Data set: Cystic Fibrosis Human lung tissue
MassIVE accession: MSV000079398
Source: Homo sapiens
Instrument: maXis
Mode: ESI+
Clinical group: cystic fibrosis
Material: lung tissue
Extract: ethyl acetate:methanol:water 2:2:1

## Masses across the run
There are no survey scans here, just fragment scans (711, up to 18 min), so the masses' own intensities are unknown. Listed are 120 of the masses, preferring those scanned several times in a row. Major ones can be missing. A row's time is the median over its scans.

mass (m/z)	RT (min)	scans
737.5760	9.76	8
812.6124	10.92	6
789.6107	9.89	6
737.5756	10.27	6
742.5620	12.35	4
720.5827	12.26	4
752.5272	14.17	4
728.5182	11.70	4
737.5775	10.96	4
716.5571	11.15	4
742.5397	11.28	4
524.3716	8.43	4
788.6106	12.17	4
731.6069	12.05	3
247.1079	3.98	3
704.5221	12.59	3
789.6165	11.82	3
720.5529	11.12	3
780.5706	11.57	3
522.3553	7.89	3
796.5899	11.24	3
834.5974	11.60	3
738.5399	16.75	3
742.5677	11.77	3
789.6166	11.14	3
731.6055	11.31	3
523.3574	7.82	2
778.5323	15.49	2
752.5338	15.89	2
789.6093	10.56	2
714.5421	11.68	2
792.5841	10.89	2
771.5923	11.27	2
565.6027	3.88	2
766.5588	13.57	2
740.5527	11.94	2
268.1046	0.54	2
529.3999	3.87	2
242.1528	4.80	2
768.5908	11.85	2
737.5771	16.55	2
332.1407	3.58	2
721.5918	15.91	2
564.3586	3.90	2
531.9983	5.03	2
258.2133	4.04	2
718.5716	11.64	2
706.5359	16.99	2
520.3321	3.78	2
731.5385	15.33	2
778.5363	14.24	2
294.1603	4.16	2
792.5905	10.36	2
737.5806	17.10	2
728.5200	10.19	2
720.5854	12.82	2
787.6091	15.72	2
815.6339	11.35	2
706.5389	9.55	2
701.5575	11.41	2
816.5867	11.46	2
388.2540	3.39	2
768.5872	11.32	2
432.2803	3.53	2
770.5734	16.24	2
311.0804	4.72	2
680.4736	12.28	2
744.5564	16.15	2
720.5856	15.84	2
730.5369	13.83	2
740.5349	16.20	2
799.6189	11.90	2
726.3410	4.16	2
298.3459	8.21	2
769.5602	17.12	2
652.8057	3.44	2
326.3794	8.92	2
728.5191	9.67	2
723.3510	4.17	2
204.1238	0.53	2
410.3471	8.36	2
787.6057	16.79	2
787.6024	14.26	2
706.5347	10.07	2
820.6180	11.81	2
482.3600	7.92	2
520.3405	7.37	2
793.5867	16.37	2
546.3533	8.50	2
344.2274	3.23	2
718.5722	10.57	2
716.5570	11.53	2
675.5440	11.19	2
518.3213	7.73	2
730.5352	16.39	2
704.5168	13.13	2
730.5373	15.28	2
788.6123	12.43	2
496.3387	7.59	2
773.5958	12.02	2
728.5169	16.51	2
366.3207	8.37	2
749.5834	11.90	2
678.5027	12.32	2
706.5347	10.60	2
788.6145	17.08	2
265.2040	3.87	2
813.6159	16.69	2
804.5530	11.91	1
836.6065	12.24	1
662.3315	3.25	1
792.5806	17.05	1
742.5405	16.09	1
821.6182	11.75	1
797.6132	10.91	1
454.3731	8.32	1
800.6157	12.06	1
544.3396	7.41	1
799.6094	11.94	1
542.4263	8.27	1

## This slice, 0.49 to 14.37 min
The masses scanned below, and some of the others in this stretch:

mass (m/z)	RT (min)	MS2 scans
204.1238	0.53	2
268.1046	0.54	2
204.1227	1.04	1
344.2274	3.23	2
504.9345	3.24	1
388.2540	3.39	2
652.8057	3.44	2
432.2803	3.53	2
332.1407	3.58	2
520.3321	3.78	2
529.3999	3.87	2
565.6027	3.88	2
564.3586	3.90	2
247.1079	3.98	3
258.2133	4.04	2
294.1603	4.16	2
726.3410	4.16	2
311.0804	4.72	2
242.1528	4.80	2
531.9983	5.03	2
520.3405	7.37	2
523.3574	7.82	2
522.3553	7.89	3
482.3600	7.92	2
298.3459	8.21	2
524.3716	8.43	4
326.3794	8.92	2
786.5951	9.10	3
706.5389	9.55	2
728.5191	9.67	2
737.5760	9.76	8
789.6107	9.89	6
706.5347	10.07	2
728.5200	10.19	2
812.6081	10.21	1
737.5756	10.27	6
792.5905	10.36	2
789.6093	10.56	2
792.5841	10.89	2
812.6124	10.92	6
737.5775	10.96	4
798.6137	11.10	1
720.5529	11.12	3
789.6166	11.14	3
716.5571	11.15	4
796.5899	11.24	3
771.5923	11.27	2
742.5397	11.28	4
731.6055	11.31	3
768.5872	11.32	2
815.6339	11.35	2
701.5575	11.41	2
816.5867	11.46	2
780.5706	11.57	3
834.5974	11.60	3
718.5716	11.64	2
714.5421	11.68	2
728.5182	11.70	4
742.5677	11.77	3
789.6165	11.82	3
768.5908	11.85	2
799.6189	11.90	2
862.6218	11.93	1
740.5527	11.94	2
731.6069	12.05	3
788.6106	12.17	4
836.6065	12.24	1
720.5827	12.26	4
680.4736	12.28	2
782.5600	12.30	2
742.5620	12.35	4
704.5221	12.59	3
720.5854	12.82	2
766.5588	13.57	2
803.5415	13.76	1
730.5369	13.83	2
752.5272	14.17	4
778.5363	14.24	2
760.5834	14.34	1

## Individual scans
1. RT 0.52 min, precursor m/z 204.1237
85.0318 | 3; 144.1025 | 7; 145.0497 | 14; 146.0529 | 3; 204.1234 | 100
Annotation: Composition C9H18NO4+; not identified further. Estimated probability 0.98.
Annotated peaks:
  204.1234 precursor
  145.0497 C6H9O4+ (loss of C3H9N)
  144.1025 C7H14NO2+ (loss of C2H4O2)

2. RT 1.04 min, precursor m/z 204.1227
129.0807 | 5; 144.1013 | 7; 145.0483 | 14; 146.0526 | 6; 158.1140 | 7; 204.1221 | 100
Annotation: Tentative composition C9H18NO4+. This spectrum alone may not be enough to confirm it.

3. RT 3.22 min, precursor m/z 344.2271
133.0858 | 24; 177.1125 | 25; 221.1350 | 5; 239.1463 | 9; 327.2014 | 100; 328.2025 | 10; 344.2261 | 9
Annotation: Best structure, with high confidence: heptaethylene glycol, OCCOCCOCCOCCOCCOCCOCCO (C14H30O8, [M+NH4]+). Estimated probability 0.94. Class: Organooxygen compounds.
Annotated peaks:
  344.2261 precursor
  327.2014 C14H31O8+ (loss of NH3)
  177.1125 C8H17O4+ (piece *CCOCCOCCOCCO)
  133.0858 C6H13O3+ (piece *CCOCCOCCO)
Ranked candidates for C14H30O8 [M+NH4]+:
  heptaethylene glycol, OCCOCCOCCOCCOCCOCCOCCO, p=0.94
  other, p=0.06

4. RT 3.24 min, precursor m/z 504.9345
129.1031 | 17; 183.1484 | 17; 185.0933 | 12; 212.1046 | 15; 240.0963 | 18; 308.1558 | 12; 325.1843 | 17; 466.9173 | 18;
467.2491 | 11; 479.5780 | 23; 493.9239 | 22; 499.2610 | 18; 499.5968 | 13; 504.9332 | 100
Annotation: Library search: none. No formula scored well. Fragments with one fitting formula: 129.1031 C6H13N2O+.

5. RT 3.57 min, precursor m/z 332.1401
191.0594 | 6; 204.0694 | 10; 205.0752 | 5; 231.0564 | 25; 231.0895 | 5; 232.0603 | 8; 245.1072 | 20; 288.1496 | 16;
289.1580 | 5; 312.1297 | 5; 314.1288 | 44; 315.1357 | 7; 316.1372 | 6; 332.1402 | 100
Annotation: C17H19FN3O3+; most likely C17H18FN3O3 as [M+H]+. No structure assigned. Estimated probability 0.97.
Annotated peaks:
  332.1402 precursor
  314.1288 C17H17FN3O2+ (loss of H2O)
  288.1496 C16H19FN3O+ (loss of CO2)
  231.0895 C13H13NO3+•
  231.0564 C12H8FN2O2+
  205.0752 C14H9N2+

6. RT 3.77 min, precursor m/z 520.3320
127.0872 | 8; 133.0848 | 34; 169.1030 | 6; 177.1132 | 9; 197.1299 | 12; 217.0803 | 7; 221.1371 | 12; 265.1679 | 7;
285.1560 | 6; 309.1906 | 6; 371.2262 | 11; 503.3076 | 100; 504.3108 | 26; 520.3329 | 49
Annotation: Likely undecaethylene glycol, OCCOCCOCCOCCOCCOCCOCCOCCOCCOCCOCCO (C22H46O12, [M+NH4]+). Estimated probability 0.82.
Annotated peaks:
  520.3329 precursor
  503.3076 C22H47O12+ (loss of NH3)
  371.2262 C16H35O9+ (piece *OCCOCCOCCOCCOCCOCCOCCOCCO)
  285.1560 C11H25O8+
  221.1371 C10H21O5+ (piece *CCOCCOCCOCCOCCO)
  177.1132 C8H17O4+ (piece *CCOCCOCCOCCO)
Ranked candidates for C22H46O12 [M+NH4]+:
  undecaethylene glycol, OCCOCCOCCOCCOCCOCCOCCOCCOCCOCCOCCO, p=0.82
  other, p=0.18

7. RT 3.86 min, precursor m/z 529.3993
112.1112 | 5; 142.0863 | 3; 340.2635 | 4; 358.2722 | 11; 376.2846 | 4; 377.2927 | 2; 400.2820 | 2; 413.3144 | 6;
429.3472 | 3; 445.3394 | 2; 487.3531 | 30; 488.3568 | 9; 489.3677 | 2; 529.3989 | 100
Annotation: C32H53N2O4, [M]+: Rocuronium or an isomer (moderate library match). C=CC[N+]1(C2CC3C4CCC5CC(O)C(N6CCOCC6)CC5(C)C4CCC3(C)C2OC(C)=O)CCCC1.
Annotated peaks:
  529.3989 precursor
  487.3531 C29H47N2O4+ (loss of C3H6)
  429.3472 C27H45N2O2+
  413.3144 C26H41N2O2+
  376.2846 C23H38NO3+
  358.2722 C23H36NO2+
  340.2635 C23H34NO+
  142.0863 C7H12NO2+
  112.1112 C7H14N+

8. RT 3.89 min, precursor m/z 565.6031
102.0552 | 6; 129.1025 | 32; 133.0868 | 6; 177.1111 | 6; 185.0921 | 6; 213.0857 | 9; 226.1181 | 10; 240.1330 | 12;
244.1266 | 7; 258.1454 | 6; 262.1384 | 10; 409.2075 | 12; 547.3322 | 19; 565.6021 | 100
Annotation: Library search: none. No formula scored well. Fragments with one fitting formula: 133.0868 C6H13O3+, 102.0552 C4H8NO2+. Often a marker: 133.0868 (polyethylene glycol unit); isomers are possible.

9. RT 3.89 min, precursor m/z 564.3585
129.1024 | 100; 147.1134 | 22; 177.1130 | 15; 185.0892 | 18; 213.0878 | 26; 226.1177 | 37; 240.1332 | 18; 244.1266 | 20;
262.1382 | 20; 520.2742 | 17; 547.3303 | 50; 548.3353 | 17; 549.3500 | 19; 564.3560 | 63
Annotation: Tentative composition C24H54NO13+. This spectrum alone may not be enough to confirm it. Much of the strong signal is not assigned to this ion.

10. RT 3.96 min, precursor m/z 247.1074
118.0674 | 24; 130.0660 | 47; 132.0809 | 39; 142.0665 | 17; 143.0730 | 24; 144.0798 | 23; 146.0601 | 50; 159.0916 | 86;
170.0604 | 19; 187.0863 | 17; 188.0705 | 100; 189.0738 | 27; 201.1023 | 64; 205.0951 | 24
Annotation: Level 2: N-Acetyltryptophan | C13H14N2O3 | [M+H]+ | CC(=O)NC(Cc1c[nH]c2ccccc12)C(=O)O.
Annotated peaks:
  201.1023 C12H13N2O+ (loss of CH2O2)
  188.0705 C11H10NO2+ (piece *C(Cc1c[nH]c2ccccc12)C(=O)O)
  187.0863 C11H11N2O+ (loss of C2H4O2)
  170.0604 C11H8NO+ (loss of C2H7NO2)
  159.0916 C10H11N2+ tryptophan immonium
  146.0601 C9H8NO+
  144.0798 C10H10N+
  143.0730 C10H9N+•
  142.0665 C10H8N+
  132.0809 C9H10N+ (piece *Cc1c[nH]c2ccccc12)
  130.0660 C9H8N+ indolylmethyl (quinolinium)

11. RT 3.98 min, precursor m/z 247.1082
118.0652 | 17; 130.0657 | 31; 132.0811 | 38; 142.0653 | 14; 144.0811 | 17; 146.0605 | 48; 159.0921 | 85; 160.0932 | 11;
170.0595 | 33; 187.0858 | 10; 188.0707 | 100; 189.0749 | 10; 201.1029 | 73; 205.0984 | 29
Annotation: Putatively N-Acetyltryptophan (C13H14N2O3, [M+H]+): CC(=O)NC(Cc1c[nH]c2ccccc12)C(=O)O.
Annotated peaks:
  205.0984 C11H13N2O2+ (loss of C2H2O)
  201.1029 C12H13N2O+ (loss of CH2O2)
  188.0707 C11H10NO2+ (piece *C(Cc1c[nH]c2ccccc12)C(=O)O)
  187.0858 C11H11N2O+ (loss of C2H4O2)
  170.0595 C11H8NO+ (loss of C2H7NO2)
  159.0921 C10H11N2+ tryptophan immonium
  146.0605 C9H8NO+
  144.0811 C10H10N+
  142.0653 C10H8N+
  132.0811 C9H10N+ (piece *Cc1c[nH]c2ccccc12)
  130.0657 C9H8N+ indolylmethyl (quinolinium)
  118.0652 C8H8N+ (piece *c1c[nH]c2ccccc12)

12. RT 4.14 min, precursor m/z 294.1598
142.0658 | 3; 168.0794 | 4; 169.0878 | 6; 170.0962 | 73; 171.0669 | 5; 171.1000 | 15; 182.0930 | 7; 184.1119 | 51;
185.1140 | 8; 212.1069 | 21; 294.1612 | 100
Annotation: Neutral formula C18H19N3O ([M+H]+); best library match ondansetron, SMILES c12ccccc1n(C)c1c2C(=O)C(Cn2ccnc2C)CC1.
Annotated peaks:
  294.1612 precursor
  212.1069 C14H14NO+ (piece *CC1CCc2c(c3ccccc3n2C)C1=O)
  184.1119 C13H14N+
  170.0962 C12H12N+

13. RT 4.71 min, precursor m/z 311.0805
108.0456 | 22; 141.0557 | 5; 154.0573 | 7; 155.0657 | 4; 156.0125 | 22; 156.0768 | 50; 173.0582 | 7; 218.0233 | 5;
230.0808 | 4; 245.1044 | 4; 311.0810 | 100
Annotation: Likely Sulfadimethoxine, COc1cc(NS(=O)(=O)c2ccc(N)cc2)nc(OC)n1 (C12H14N4O4S, [M+H]+). Estimated probability 0.77.
Annotated peaks:
  311.0810 precursor
  245.1044 C12H13N4O2+ (loss of H2O2S)
  218.0233 C6H8N3O4S+ (piece *S(=O)(=O)Nc1cc(OC)nc(OC)n1)
  173.0582 C9H7N3O+•
  156.0768 C6H10N3O2+ (piece *Nc1cc(OC)nc(OC)n1)
  156.0125 C6H6NO2S+ (piece *S(=O)(=O)c1ccc(N)cc1)
  154.0573 C7H10N2S+•
  141.0557 C7H9O3+
  108.0456 C6H6NO+
Ranked candidates for C12H14N4O4S [M+H]+:
  Sulfadimethoxine, COc1cc(NS(=O)(=O)c2ccc(N)cc2)nc(OC)n1, p=0.77
  sulphamoprine, COc1cc(OC)nc(NS(=O)(=O)c2ccc(N)cc2)n1, p=0.09
  Sulfadoxine, COc1ncnc(NS(=O)(=O)c2ccc(N)cc2)c1OC, p=0.05
  other, p=0.09

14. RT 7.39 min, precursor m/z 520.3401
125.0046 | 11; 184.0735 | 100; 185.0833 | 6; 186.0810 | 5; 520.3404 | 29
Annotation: Likely the lipid LPC 18:2 (C26H50NO7P, [M+H]+). Estimated probability 0.83.

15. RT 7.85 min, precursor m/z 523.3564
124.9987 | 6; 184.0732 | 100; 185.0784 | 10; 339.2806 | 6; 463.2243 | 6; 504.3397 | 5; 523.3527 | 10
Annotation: Tentative composition C26H53NO7P+. What was isolated is the M+1 isotope of that ion. Estimated probability 0.84.

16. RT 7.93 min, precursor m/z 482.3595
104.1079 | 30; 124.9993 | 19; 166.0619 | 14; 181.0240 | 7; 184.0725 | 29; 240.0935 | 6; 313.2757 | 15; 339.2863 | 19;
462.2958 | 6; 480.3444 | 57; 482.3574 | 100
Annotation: Likely the lipid LPC O-16:0 (C24H52NO6P, [M+H]+). Estimated probability 0.72.
Annotated peaks:
  482.3574 precursor
  313.2757 C19H37O3+
  166.0619 C5H13NO3P+
  104.1079 C5H14NO+

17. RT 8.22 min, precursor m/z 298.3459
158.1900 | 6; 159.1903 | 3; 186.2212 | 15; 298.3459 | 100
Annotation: Tentatively Octyl-decyl-dimethylammonium, CCCCCCCCCC[N+](C)(C)CCCCCCCC or a related isomer (C20H44N, [M]+). Estimated probability 0.51.
Annotated peaks:
  298.3459 precursor
  186.2212 C12H28N+
  158.1900 C10H24N+
Ranked candidates for C20H44N [M]+:
  Octyl-decyl-dimethylammonium, CCCCCCCCCC[N+](C)(C)CCCCCCCC, p=0.50
  other, p=0.50

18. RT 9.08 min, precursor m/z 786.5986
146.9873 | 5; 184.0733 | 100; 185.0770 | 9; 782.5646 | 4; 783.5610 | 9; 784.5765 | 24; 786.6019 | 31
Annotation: Composition C44H85NO8P+; not identified further. Estimated probability 0.95. Class: Glycerophospholipids. This scan alone may not settle the call.

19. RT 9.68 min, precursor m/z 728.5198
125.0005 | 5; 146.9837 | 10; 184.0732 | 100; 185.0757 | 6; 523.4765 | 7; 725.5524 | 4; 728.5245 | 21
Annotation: Tentative composition C38H76NNaO8P+. Estimated probability 0.87. Class: Glycerophospholipids.
Annotated peaks:
  728.5245 precursor
  146.9837 C4H4O4P+

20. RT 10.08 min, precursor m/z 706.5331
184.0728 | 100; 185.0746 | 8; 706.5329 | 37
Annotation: C38H77NO8P+; most likely C38H76NO8P as [M+H]+. No structure assigned. This scan alone may not settle the call. Estimated probability 0.80.

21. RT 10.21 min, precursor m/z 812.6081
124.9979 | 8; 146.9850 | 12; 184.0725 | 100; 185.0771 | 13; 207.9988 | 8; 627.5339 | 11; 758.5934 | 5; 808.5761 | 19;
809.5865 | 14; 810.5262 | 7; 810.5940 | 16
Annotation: Likely the lipid PC 38:4 (C46H84NO8P, [M+H]+). What was isolated is the M+2 isotope of that ion. Estimated probability 0.80.

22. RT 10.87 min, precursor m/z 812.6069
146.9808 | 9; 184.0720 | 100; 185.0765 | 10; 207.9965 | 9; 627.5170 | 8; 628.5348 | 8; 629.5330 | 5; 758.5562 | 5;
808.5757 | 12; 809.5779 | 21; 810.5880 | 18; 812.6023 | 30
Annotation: Tentative composition C46H85NO8P+. Estimated probability 0.85. Class: Glycerophospholipids. What was isolated is the M+2 isotope of that ion.

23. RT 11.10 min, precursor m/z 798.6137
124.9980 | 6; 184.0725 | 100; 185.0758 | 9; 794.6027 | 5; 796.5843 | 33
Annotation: C44H85N3O7P+; most likely C44H81N2O7P as [M+NH4]+. No structure assigned. Estimated probability 0.82.

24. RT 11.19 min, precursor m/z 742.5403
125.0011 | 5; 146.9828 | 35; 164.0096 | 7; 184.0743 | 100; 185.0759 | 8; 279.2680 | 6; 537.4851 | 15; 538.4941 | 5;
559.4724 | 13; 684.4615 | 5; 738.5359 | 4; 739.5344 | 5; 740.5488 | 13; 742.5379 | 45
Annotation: Tentative composition C39H78NNaO8P+. Estimated probability 0.82.
Annotated peaks:
  742.5379 precursor
  684.4615 C35H68NNaO8P+ (loss of C4H10)
  164.0096 C2H8NNaO4P+
  146.9828 C2H5NaO4P+

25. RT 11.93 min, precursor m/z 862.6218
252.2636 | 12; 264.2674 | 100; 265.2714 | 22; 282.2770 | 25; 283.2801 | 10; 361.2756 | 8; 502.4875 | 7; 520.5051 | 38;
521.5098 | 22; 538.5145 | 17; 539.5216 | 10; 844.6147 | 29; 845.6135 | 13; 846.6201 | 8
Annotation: Composition C46H88NO13+; not identified further. This scan alone may not settle the call.

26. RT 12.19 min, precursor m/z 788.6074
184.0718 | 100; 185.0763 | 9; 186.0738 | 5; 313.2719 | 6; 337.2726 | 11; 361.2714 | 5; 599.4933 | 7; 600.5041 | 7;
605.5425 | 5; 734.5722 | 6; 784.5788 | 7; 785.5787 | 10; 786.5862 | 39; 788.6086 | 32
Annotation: Tentative composition C44H85NO8P+. What was isolated is the M+2 isotope of that ion.

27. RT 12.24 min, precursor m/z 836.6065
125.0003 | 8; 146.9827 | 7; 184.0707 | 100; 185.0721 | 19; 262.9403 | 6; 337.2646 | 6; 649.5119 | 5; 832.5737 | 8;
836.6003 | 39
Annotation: Tentative composition C48H85NO8P+. What was isolated is the M+2 isotope of that ion.

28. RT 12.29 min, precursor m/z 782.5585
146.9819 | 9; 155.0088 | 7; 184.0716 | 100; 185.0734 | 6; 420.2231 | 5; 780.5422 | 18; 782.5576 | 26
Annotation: Tentative composition C44H79NO8P+. What was isolated is the M+2 isotope of that ion.

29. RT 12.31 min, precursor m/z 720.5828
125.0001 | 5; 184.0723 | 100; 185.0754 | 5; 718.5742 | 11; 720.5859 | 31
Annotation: Likely the lipid PC O-32:1 (C40H80NO7P, [M+H]+). What was isolated is the M+2 isotope of that ion. Estimated probability 0.72.

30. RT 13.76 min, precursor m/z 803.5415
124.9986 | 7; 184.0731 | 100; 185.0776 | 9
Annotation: Tentative composition C46H77NO8P+. What was isolated is the M+1 isotope of that ion. Estimated probability 0.73.

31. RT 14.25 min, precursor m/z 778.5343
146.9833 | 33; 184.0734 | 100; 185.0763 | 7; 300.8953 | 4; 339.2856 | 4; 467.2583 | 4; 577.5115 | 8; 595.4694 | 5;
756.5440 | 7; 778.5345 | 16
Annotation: C44H77NO8P+; most likely C44H76NO8P as [M+H]+. No structure assigned. Estimated probability 0.90.
Annotated peaks:
  778.5345 precursor
  467.2583 C25H40O6P+
  146.9833 C4H4O4P+

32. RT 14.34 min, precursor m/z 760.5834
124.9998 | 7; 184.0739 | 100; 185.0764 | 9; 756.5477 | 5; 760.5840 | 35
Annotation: C42H83NO8P+; most likely C42H82NO8P as [M+H]+. No structure assigned. Estimated probability 0.95.

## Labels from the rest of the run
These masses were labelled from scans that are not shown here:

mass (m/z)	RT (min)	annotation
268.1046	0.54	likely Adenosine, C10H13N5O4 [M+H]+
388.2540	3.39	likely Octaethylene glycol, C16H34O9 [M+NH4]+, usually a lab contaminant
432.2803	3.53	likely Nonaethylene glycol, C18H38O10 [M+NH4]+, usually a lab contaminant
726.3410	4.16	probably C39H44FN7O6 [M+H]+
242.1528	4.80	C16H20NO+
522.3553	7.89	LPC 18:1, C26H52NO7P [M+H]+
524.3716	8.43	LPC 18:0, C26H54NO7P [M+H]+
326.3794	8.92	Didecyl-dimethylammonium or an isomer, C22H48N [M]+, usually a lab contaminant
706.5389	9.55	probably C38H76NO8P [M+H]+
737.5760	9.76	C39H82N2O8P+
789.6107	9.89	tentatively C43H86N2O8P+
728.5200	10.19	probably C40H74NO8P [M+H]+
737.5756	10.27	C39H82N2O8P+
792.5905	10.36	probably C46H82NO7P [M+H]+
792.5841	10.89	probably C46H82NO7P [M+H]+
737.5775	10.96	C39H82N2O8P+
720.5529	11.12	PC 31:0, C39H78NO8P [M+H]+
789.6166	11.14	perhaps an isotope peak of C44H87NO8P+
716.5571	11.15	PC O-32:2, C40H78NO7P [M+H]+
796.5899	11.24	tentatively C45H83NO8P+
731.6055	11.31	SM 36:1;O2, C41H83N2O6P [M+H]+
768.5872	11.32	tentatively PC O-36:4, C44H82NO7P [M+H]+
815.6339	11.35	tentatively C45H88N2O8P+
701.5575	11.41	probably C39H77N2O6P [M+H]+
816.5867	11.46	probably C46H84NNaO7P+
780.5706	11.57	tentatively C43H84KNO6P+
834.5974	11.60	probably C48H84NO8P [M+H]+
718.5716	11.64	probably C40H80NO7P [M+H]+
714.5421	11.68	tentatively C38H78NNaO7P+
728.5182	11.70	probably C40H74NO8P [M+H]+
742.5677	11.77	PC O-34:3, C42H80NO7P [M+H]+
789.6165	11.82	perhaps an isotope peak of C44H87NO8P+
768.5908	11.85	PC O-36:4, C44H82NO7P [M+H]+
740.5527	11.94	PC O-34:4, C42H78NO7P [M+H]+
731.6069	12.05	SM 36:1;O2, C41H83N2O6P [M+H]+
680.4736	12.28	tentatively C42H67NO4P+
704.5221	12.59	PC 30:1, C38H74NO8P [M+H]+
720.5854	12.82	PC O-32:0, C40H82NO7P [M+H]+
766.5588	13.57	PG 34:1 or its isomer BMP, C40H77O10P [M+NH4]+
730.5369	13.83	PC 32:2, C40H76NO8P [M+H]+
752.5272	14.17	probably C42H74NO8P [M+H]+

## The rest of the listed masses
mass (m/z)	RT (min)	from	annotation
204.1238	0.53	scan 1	C9H18NO4+
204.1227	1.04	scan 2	tentatively C9H18NO4+
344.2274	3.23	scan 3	heptaethylene glycol, C14H30O8 [M+NH4]+, usually a lab contaminant
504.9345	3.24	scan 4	no label
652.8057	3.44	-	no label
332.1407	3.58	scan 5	probably C17H18FN3O3 [M+H]+
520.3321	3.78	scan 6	likely undecaethylene glycol, C22H46O12 [M+NH4]+, usually a lab contaminant
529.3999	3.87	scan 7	tentatively Rocuronium or an isomer, C32H53N2O4 [M]+
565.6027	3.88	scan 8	no label
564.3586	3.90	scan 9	tentatively C24H54NO13+ (the spectrum may be mixed)
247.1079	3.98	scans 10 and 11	putatively N-Acetyltryptophan, C13H14N2O3 [M+H]+
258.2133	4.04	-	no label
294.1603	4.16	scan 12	putatively ondansetron, C18H19N3O [M+H]+
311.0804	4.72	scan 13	likely Sulfadimethoxine, C12H14N4O4S [M+H]+, often an added standard
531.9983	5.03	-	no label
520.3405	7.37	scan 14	likely LPC 18:2, C26H50NO7P [M+H]+
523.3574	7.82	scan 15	perhaps an isotope peak of C26H53NO7P+
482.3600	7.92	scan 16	likely LPC O-16:0, C24H52NO6P [M+H]+
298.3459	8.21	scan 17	tentatively Octyl-decyl-dimethylammonium or an isomer, C20H44N [M]+, usually a lab contaminant
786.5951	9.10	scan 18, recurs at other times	probably C44H85NO8P+ (perhaps background, or a peak's tail)
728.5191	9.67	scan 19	tentatively C38H76NNaO8P+
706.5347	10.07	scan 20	probably C38H76NO8P [M+H]+
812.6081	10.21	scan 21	perhaps an isotope peak of C46H85NO8P+
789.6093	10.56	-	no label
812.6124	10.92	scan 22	perhaps an isotope peak of C46H85NO8P+
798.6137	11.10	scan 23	probably C44H81N2O7P [M+NH4]+
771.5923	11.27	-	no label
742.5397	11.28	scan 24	tentatively C39H78NNaO8P+
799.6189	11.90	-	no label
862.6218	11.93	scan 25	probably C46H88NO13+
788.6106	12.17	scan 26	perhaps an isotope peak of C44H85NO8P+
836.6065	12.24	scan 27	perhaps an isotope peak of C48H85NO8P+
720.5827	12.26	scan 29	perhaps an isotope peak of C40H81NO7P+
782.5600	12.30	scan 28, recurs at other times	perhaps an isotope peak of C44H79NO8P+ (perhaps background, or a peak's tail)
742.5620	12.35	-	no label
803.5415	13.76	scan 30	perhaps an isotope peak of C46H77NO8P+
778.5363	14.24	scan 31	probably C44H76NO8P [M+H]+
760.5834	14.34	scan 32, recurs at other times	probably C42H82NO8P [M+H]+ (perhaps background, or a peak's tail)